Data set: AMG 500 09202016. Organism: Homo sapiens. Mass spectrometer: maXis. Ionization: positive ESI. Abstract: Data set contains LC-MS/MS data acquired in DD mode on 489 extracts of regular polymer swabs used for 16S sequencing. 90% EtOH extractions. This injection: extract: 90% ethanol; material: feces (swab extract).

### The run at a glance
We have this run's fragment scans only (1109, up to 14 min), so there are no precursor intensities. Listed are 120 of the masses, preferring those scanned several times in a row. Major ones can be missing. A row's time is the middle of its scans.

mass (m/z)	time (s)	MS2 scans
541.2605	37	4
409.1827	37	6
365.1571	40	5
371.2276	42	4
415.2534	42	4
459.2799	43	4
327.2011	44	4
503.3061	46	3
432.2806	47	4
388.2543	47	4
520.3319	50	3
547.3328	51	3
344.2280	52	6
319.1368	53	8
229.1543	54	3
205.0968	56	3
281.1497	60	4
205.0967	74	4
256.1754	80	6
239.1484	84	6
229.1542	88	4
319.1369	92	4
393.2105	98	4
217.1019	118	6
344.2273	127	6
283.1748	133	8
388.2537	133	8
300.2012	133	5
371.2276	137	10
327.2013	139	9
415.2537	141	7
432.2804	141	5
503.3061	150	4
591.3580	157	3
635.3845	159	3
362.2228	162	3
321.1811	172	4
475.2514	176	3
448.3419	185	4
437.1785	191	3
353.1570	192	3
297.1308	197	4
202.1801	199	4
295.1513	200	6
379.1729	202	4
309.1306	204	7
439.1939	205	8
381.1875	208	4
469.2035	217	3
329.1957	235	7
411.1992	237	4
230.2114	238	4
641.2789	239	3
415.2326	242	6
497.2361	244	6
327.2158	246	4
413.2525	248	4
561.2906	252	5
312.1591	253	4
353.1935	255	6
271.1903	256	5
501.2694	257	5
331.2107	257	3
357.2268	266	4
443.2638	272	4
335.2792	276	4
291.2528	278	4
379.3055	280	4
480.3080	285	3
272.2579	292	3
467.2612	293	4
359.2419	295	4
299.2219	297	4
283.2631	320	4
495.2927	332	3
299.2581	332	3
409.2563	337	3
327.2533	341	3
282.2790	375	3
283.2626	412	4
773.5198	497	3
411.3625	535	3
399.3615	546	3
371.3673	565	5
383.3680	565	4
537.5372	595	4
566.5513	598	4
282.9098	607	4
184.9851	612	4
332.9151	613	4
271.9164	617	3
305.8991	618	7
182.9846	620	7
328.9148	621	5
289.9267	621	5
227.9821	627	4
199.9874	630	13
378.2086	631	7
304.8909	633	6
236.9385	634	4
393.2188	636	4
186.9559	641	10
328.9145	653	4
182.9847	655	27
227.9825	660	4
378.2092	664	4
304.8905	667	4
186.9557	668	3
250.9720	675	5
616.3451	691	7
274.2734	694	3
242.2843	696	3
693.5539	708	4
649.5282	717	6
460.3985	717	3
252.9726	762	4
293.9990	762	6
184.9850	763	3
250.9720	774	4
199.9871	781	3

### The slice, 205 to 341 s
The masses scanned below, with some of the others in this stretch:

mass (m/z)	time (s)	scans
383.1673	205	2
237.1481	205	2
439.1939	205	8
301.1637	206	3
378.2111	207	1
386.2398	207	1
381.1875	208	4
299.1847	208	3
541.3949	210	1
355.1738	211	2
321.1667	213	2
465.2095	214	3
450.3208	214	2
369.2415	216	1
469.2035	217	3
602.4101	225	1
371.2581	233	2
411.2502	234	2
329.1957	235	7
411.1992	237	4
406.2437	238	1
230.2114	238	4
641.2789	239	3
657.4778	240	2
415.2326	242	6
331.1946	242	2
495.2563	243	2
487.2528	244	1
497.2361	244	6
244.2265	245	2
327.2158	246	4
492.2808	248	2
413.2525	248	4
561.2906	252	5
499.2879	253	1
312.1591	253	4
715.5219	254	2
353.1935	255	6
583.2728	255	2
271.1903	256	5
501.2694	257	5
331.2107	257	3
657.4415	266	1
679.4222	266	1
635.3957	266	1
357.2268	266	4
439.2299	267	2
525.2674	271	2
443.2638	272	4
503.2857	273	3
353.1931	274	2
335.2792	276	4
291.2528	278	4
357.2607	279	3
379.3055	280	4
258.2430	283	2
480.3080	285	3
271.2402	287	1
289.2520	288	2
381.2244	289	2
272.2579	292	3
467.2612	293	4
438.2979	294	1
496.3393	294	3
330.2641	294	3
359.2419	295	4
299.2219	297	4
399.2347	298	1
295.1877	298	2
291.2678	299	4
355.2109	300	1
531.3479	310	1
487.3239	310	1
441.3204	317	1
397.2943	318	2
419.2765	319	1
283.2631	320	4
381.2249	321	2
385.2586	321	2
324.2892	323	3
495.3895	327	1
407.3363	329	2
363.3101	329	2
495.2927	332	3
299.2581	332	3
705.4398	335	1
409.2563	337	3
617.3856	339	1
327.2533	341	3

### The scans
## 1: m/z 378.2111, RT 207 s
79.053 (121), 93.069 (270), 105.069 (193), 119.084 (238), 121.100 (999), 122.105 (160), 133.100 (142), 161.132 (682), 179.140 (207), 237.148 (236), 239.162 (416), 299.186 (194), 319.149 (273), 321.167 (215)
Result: Likely formula C17H28O8 ([M+NH4]+, ion C17H32NO8+). Estimated probability 0.93. Likely class: Carboxylic acids and derivatives.
Structure candidates for C17H28O8 [M+NH4]+, most likely first:
  [5-acetyloxy-3,3-bis(2-acetyloxyethyl)pentyl] acetate, CC(=O)OCCC(CCOC(C)=O)(CCOC(C)=O)CCOC(C)=O 0.14
  4,6,8-triacetyloxynonan-2-yl acetate, CC(=O)OC(C)CC(CC(CC(C)OC(C)=O)OC(C)=O)OC(C)=O 0.11
  [(2R,3R,4R,5S)-3,4,5-triacetyloxynonan-2-yl] acetate, CCCCC(OC(C)=O)C(OC(C)=O)C(OC(C)=O)C(C)OC(C)=O 0.06
  CC(=O)OCC(CCCCCC(COC(C)=O)OC(C)=O)OC(C)=O (in silico) 0.03
  none of these 0.66
Peak assignments:
  239.162 C14H23O3+
  237.148 C14H21O3+
  161.132 C12H17+
  133.100 C10H13+
  121.100 C9H13+
  119.084 C9H11+
  105.069 C8H9+
  93.069 C7H9+
  79.053 C6H7+

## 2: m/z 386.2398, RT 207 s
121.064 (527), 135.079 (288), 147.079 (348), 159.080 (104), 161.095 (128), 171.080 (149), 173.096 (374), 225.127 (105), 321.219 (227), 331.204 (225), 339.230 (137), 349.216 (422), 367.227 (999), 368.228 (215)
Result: Likely formula C24H32O4 ([M+H]+, ion C24H33O4+). The selected precursor is its M+1 isotope peak. Estimated probability 0.84.

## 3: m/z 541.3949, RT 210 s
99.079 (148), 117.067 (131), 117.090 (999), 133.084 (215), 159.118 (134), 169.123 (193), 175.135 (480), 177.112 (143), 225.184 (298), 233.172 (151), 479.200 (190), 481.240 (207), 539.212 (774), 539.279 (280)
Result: The ion is C27H57O10+. This scan alone may not settle the call.

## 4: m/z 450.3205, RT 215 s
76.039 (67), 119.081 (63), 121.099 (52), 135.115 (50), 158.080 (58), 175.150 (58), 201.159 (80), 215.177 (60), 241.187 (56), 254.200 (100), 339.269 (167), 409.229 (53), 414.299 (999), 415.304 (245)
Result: Likely formula C26H43NO5 ([M+H]+, ion C26H44NO5+). Estimated probability 0.94. Likely class: Steroids and steroid derivatives.
Peak assignments:
  414.299 C26H40NO3+ (loss of 2 H2O)
  158.080 C7H12NO3+
  135.115 C10H15+
  76.039 C2H6NO2+

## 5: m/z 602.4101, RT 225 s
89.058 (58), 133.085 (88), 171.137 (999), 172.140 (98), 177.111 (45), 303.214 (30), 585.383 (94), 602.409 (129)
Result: [M+NH4]+ of C28H56O12; best candidate, uncertain: CCCCCCCC(=O)OCCOCCOCCOCCOCCOCCOCCOCCOCCOCCO. Estimated probability 0.59.
Structure candidates for C28H56O12 [M+NH4]+, most likely first:
  CCCCCCCC(=O)OCCOCCOCCOCCOCCOCCOCCOCCOCCOCCO 0.59
  CCCCC(CC)C(=O)OCCOCCOCCOCCOCCOCCOCCOCCOCCOCCO 0.19
  none of these 0.22
Peak assignments:
  602.409 C28H60NO12+ (precursor)
  177.111 C8H17O4+
  171.137 C10H19O2+
  133.085 C6H13O3+
  89.058 C4H9O2+

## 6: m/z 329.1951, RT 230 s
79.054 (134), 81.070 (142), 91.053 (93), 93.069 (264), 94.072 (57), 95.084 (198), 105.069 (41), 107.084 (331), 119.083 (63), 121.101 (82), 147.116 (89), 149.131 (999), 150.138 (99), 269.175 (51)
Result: Likely formula C17H28O6 ([M+H]+, ion C17H29O6+). Estimated probability 0.91.
Peak assignments:
  149.131 C11H17+
  147.116 C11H15+
  121.101 C9H13+
  105.069 C8H9+
  93.069 C7H9+
  91.053 C7H7+
  81.070 C6H9+
  79.054 C6H7+

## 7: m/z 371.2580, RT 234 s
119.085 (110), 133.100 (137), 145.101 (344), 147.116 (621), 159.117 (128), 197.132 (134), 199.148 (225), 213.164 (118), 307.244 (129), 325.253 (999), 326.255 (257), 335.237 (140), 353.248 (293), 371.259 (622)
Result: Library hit: 3-alpha-7-beta-12-keto; C24H38O5; [M+H-2H2O]+; CC(CCC(=O)O)C1CCC2C3C(O)CC4CC(O)CCC4(C)C3CC(=O)C12C. Regioisomers cannot be ruled out by MS2. (Lipids and lipid-like molecules > Steroids and steroid derivatives).
Peak assignments:
  371.259 C24H35O3+ (precursor)
  199.148 C15H19+
  197.132 C15H17+
  147.116 C11H15+
  145.101 C11H13+
  133.100 C10H13+
  119.085 C9H11+

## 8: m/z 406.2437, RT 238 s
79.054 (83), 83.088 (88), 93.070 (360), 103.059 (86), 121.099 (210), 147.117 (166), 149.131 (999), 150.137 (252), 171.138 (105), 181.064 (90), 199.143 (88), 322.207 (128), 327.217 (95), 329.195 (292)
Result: The ion is C19H36NO8+. This scan alone may not settle the call. Some main peaks are unassigned, so the spectrum may be mixed.

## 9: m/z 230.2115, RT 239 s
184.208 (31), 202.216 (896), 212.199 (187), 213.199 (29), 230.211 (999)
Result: Likely formula C13H27NO2 ([M+H]+, ion C13H28NO2+). Estimated probability 0.98.
Peak assignments:
  230.211 C13H28NO2+ (precursor)
  212.199 C13H26NO+ (loss of H2O)
  202.216 C12H28NO+ (loss of CO)

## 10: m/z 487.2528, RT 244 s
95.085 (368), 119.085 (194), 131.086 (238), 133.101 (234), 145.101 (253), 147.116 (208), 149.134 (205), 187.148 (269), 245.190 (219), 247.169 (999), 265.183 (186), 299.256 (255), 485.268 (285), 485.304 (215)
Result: Tentative composition C24H39O10+.

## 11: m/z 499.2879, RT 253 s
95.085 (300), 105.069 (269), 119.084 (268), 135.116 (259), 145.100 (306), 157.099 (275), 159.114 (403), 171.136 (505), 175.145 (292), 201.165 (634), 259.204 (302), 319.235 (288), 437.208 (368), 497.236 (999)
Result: Low-mass fragments fit 145.100 C11H13+, 135.116 C10H15+, 119.084 C9H11+.

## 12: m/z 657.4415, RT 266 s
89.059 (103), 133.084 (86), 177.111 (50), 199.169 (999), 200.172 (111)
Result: Likely CCCCCCCCCC(=O)OCCOCCOCCOCCOCCOCCOCCOCCOCCOCCOCCO (C32H64O13, [M+H]+). Estimated probability 0.73.
Structure candidates for C32H64O13 [M+H]+, most likely first:
  CCCCCCCCCC(=O)OCCOCCOCCOCCOCCOCCOCCOCCOCCOCCOCCO 0.73
  none of these 0.27
Peak assignments:
  199.169 C12H23O2+ (piece *CCOC(=O)CCCCCCCCC)
  177.111 C8H17O4+ (piece *CCOCCOCCOCCO)
  133.084 C6H13O3+ (piece *CCOCCOCCO)
  89.059 C4H9O2+ (piece *CCOCCO)

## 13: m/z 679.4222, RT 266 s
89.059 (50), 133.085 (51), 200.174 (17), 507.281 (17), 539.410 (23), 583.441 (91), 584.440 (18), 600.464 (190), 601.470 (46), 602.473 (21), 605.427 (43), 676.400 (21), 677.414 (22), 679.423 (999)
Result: Comes out with scan 12, and the two masses fit one molecule, C32H64O13, as [M+H]+ there and [M+Na]+ here. That would make the ion C32H64NaO13+.

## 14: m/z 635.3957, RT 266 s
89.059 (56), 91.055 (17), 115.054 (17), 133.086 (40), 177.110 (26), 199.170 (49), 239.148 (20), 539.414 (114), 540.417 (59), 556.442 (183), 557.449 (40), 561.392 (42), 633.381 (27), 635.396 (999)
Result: Low-mass fragments fit 133.086 C6H13O3+, 115.054 C9H7+, 89.059 C4H9O2+.

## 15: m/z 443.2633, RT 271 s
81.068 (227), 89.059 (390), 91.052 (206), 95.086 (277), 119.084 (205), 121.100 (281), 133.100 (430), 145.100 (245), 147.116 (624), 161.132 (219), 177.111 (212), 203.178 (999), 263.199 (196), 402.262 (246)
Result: Likely formula C23H38O8 ([M+H]+, ion C23H39O8+). Estimated probability 0.90.
Peak assignments:
  263.199 C17H27O2+
  203.178 C15H23+
  177.111 C8H17O4+
  161.132 C12H17+
  147.116 C11H15+
  145.100 C11H13+
  133.100 C10H13+
  121.100 C9H13+
  119.084 C9H11+
  95.086 C7H11+
  89.059 C4H9O2+

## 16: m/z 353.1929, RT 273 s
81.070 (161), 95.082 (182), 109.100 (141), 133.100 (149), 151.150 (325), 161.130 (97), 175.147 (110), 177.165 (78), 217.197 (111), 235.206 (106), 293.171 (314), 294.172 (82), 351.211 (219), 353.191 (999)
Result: Tentative composition C17H30NaO6+. This scan alone may not settle the call.

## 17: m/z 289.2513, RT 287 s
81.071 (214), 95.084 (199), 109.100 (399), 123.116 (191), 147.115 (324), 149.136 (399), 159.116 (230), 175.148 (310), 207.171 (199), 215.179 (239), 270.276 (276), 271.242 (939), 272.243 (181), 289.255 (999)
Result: Low-mass fragments fit 159.116 C12H15+, 123.116 C9H15+, 109.100 C8H13+.

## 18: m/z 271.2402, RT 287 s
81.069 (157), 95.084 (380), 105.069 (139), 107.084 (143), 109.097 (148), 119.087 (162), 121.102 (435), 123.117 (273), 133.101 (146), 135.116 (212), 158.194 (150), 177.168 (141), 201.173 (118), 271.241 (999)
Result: Low-mass fragments fit 135.116 C10H15+, 123.117 C9H15+.

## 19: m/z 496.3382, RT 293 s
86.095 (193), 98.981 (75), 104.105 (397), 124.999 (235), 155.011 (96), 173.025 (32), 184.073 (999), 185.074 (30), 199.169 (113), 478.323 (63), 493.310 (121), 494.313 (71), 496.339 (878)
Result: LPC 16:0, C24H50NO7P, [M+H]+; lysophosphatidylcholine by its class-specific fragments. The spectrum gives chain length, not branching or attachment site.
Peak assignments:
  496.339 C24H51NO7P+ (precursor)
  199.169 C12H23O2+
  184.073 C5H15NO4P+
  124.999 C2H6O4P+
  86.095 C5H12N+

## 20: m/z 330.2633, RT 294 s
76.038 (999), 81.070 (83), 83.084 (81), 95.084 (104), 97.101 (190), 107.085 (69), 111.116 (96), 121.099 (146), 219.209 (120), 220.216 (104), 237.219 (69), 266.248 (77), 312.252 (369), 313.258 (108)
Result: Likely 3-hydroxyhexadecanoyl glycine, CCCCCCCCCCCCCC(O)CC(=O)NCC(=O)O or a close isomer (C18H35NO4, [M+H]+). Estimated probability 0.78. Likely class: Carboxylic acids and derivatives.
Peak assignments:
  312.252 C18H34NO3+ (loss of H2O)
  237.219 C16H29O+ (loss of C2H7NO3)
  111.116 C8H15+
  107.085 C8H11+
  97.101 C7H13+
  83.084 C6H11+
  81.070 C6H9+
  76.038 C2H6NO2+

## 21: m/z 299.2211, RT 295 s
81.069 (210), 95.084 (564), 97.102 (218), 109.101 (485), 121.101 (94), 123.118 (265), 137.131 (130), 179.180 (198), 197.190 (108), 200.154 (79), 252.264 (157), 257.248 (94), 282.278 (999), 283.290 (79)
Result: Tentative composition C17H31O4+. This scan alone may not settle the call.

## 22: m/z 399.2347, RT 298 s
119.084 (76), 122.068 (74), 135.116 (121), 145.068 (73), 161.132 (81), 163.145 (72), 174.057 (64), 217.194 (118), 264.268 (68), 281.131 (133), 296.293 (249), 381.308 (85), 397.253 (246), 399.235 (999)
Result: Tentative composition C19H36NaO7+. This ion alone may not settle the call.

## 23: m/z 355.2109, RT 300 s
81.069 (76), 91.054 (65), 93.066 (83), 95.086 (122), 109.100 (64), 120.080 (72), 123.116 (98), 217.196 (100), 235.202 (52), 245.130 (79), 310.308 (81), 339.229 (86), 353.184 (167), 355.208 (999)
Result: Low-mass fragments fit 123.116 C9H15+, 120.080 C8H10N+, 91.054 C7H7+.

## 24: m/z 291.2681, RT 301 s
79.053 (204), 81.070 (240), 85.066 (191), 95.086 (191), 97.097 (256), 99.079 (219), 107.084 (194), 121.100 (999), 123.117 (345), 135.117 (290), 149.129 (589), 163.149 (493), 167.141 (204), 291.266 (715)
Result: The ion is C20H35O+. Some main peaks are unassigned, so the spectrum may be mixed.

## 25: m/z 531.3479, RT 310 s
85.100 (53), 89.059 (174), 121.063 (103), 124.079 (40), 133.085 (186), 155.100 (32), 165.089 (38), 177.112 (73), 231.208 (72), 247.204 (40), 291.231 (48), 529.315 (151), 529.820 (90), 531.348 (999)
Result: Low-mass fragments fit 133.085 C6H13O3+.

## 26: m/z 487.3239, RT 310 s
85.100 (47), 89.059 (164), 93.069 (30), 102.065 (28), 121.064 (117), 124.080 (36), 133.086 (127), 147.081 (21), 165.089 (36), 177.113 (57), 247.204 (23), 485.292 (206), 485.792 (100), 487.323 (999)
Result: Low-mass fragments fit 133.086 C6H13O3+, 121.064 C8H9O+, 89.059 C4H9O2+.

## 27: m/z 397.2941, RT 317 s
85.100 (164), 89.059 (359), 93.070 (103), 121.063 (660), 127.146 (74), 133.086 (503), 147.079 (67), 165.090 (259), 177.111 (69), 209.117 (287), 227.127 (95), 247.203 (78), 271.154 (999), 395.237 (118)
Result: The ion is C23H41O5+. Estimated probability 0.98.
Peak assignments:
  227.127 C12H19O4+
  209.117 C12H17O3+
  165.090 C10H13O2+
  147.079 C10H11O+
  121.063 C8H9O+
  93.070 C7H9+
  85.100 C6H13+

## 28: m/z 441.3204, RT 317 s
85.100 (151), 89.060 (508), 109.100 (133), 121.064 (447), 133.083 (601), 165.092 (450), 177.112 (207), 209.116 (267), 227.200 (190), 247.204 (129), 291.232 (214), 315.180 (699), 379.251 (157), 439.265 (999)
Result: Tentative composition C25H45O6+.

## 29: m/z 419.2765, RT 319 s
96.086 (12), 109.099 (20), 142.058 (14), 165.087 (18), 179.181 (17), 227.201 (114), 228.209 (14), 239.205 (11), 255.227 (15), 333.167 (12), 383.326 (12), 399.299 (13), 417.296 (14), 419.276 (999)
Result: The ion is C23H40NaO5+. This ion alone may not settle the call.

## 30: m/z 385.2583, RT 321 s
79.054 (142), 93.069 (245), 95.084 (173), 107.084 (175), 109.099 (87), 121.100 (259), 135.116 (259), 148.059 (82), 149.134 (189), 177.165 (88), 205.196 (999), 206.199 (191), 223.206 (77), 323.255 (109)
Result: Tentative composition C21H37O6+. This scan alone may not settle the call.

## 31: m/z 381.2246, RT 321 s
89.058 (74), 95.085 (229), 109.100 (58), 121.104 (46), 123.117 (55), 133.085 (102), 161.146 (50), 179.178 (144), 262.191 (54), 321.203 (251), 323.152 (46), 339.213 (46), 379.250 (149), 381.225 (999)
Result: The ion is C19H34NaO6+. This scan alone may not settle the call.

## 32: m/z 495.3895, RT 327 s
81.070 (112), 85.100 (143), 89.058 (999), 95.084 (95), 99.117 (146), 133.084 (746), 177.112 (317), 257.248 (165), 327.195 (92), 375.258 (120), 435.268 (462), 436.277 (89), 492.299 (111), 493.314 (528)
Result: Likely formula C26H54O8 ([M+H]+, ion C26H55O8+). Estimated probability 0.91. Likely class: Organooxygen compounds. This scan alone may not settle the call.
Structure candidates for C26H54O8 [M+H]+, most likely first:
  Dodecylheptaglycol, CCCCCCCCCCCCOCCOCCOCCOCCOCCOCCOCCO 0.44
  none of these 0.56
Peak assignments:
  177.112 C8H17O4+
  133.084 C6H13O3+
  99.117 C7H15+
  95.084 C7H11+
  89.058 C4H9O2+
  85.100 C6H13+
  81.070 C6H9+

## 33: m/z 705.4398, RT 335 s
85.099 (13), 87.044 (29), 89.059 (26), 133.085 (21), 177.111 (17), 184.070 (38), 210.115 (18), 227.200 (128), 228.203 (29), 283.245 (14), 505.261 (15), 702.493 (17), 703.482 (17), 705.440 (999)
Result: Low-mass fragments fit 133.085 C6H13O3+, 87.044 C4H7O2+.

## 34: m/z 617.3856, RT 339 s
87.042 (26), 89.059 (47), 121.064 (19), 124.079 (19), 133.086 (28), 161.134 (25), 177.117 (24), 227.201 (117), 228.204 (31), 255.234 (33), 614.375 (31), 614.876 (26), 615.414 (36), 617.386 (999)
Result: Low-mass fragments fit 89.059 C4H9O2+.

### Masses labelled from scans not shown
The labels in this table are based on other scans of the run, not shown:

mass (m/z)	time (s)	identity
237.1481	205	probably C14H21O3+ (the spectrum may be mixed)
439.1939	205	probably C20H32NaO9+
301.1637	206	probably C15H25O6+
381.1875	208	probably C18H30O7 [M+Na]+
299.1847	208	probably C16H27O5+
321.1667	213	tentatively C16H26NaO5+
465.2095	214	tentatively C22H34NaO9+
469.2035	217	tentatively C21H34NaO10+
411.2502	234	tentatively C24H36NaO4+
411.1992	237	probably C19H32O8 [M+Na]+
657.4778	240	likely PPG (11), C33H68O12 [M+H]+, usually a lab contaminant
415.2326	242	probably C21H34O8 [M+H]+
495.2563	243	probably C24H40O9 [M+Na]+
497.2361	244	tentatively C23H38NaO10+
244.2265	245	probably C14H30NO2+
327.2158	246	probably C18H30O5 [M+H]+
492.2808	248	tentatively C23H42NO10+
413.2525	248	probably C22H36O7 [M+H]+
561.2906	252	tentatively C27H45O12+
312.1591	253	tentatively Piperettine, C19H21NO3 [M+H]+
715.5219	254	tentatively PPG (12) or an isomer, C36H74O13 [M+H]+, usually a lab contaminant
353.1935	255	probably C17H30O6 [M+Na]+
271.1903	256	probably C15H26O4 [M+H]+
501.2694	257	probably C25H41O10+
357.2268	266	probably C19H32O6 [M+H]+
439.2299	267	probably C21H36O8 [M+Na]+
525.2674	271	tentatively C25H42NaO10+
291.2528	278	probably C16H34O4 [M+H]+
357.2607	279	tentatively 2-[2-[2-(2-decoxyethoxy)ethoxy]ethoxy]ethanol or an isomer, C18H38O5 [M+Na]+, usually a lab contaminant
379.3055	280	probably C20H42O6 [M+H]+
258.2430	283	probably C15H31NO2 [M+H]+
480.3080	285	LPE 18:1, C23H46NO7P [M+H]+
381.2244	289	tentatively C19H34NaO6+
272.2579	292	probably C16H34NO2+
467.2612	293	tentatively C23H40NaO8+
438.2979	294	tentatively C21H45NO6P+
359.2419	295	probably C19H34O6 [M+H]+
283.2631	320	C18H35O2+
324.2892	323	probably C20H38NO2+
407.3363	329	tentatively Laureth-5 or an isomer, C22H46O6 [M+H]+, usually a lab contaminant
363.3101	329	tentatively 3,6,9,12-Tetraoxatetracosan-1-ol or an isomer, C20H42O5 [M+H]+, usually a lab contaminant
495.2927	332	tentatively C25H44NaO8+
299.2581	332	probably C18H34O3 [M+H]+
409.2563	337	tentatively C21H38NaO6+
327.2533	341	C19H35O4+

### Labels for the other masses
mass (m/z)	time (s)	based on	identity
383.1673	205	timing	probably [M+Na]+ of the molecule that gives 378.2111 (C17H28O8)
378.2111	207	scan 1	probably C17H28O8 [M+NH4]+
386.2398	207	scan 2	perhaps an isotope peak of C24H33O4+
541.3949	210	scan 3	probably C27H57O10+
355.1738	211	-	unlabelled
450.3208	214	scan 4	probably C26H43NO5 [M+H]+
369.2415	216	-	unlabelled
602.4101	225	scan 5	tentatively CCCCCCCC(=O)OCCOCCOCCOCCOCCOCCOCCOCCOCCOCCO, C28H56O12 [M+NH4]+, usually a lab contaminant
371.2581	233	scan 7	putatively 3-alpha-7-beta-12-keto, C24H38O5 [M+H-2H2O]+
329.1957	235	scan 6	probably C17H28O6 [M+H]+
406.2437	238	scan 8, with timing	probably [M+NH4]+ of the molecule that gives 411.1992 (C19H32O8)
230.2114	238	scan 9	probably C13H27NO2 [M+H]+
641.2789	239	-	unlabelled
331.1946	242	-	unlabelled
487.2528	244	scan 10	tentatively C24H39O10+
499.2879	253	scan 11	unlabelled
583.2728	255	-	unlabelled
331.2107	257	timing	probably [M+H]+ of the molecule that gives 353.1935 (C17H30O6)
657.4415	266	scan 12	likely CCCCCCCCCC(=O)OCCOCCOCCOCCOCCOCCOCCOCCOCCOCCOCCO, C32H64O13 [M+H]+, usually a lab contaminant
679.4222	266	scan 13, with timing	probably [M+Na]+ of the molecule that gives 657.4415 (C32H64O13), usually a lab contaminant
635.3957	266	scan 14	unlabelled
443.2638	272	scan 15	probably C23H38O8 [M+H]+
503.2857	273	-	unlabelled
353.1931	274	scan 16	tentatively C17H30NaO6+
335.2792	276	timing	probably [M+H]+ of the molecule that gives 357.2607 (C18H38O5), usually a lab contaminant
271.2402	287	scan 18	unlabelled
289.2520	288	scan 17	unlabelled
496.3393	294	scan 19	LPC 16:0, C24H50NO7P [M+H]+
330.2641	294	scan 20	likely 3-hydroxyhexadecanoyl glycine or an isomer, C18H35NO4 [M+H]+
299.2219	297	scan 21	tentatively C17H31O4+
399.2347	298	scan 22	tentatively C19H36NaO7+
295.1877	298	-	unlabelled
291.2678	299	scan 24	probably C20H35O+ (the spectrum may be mixed)
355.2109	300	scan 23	unlabelled
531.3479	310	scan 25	unlabelled
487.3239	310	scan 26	unlabelled
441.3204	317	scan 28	tentatively C25H45O6+
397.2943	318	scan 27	C23H41O5+
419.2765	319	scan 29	probably C23H40NaO5+
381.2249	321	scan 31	probably C19H34NaO6+
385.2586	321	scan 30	tentatively C21H37O6+
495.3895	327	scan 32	probably C26H54O8 [M+H]+
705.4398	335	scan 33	unlabelled
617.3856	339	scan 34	unlabelled

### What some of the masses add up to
- At 207 s, 2 masses probably come from one molecule, C17H28O8: 378.2111 [M+NH4]+ and 383.1673 [M+Na]+.
- At 237 s, 2 masses probably come from one molecule, C19H32O8: 411.1992 [M+Na]+ and 406.2437 [M+NH4]+.
- At 255 s, 2 masses probably come from one molecule, C17H30O6: 353.1935 [M+Na]+ and 331.2107 [M+H]+.
- At 266 s, 2 masses probably come from one molecule, likely CCCCCCCCCC(=O)OCCOCCOCCOCCOCCOCCOCCOCCOCCOCCOCCO (C32H64O13), usually a lab contaminant: 657.4415 [M+H]+ and 679.4222 [M+Na]+.
- At 279 s, 2 masses probably come from one molecule, tentatively 2-[2-[2-(2-decoxyethoxy)ethoxy]ethoxy]ethanol or an isomer (C18H38O5), usually a lab contaminant: 357.2607 [M+Na]+ and 335.2792 [M+H]+.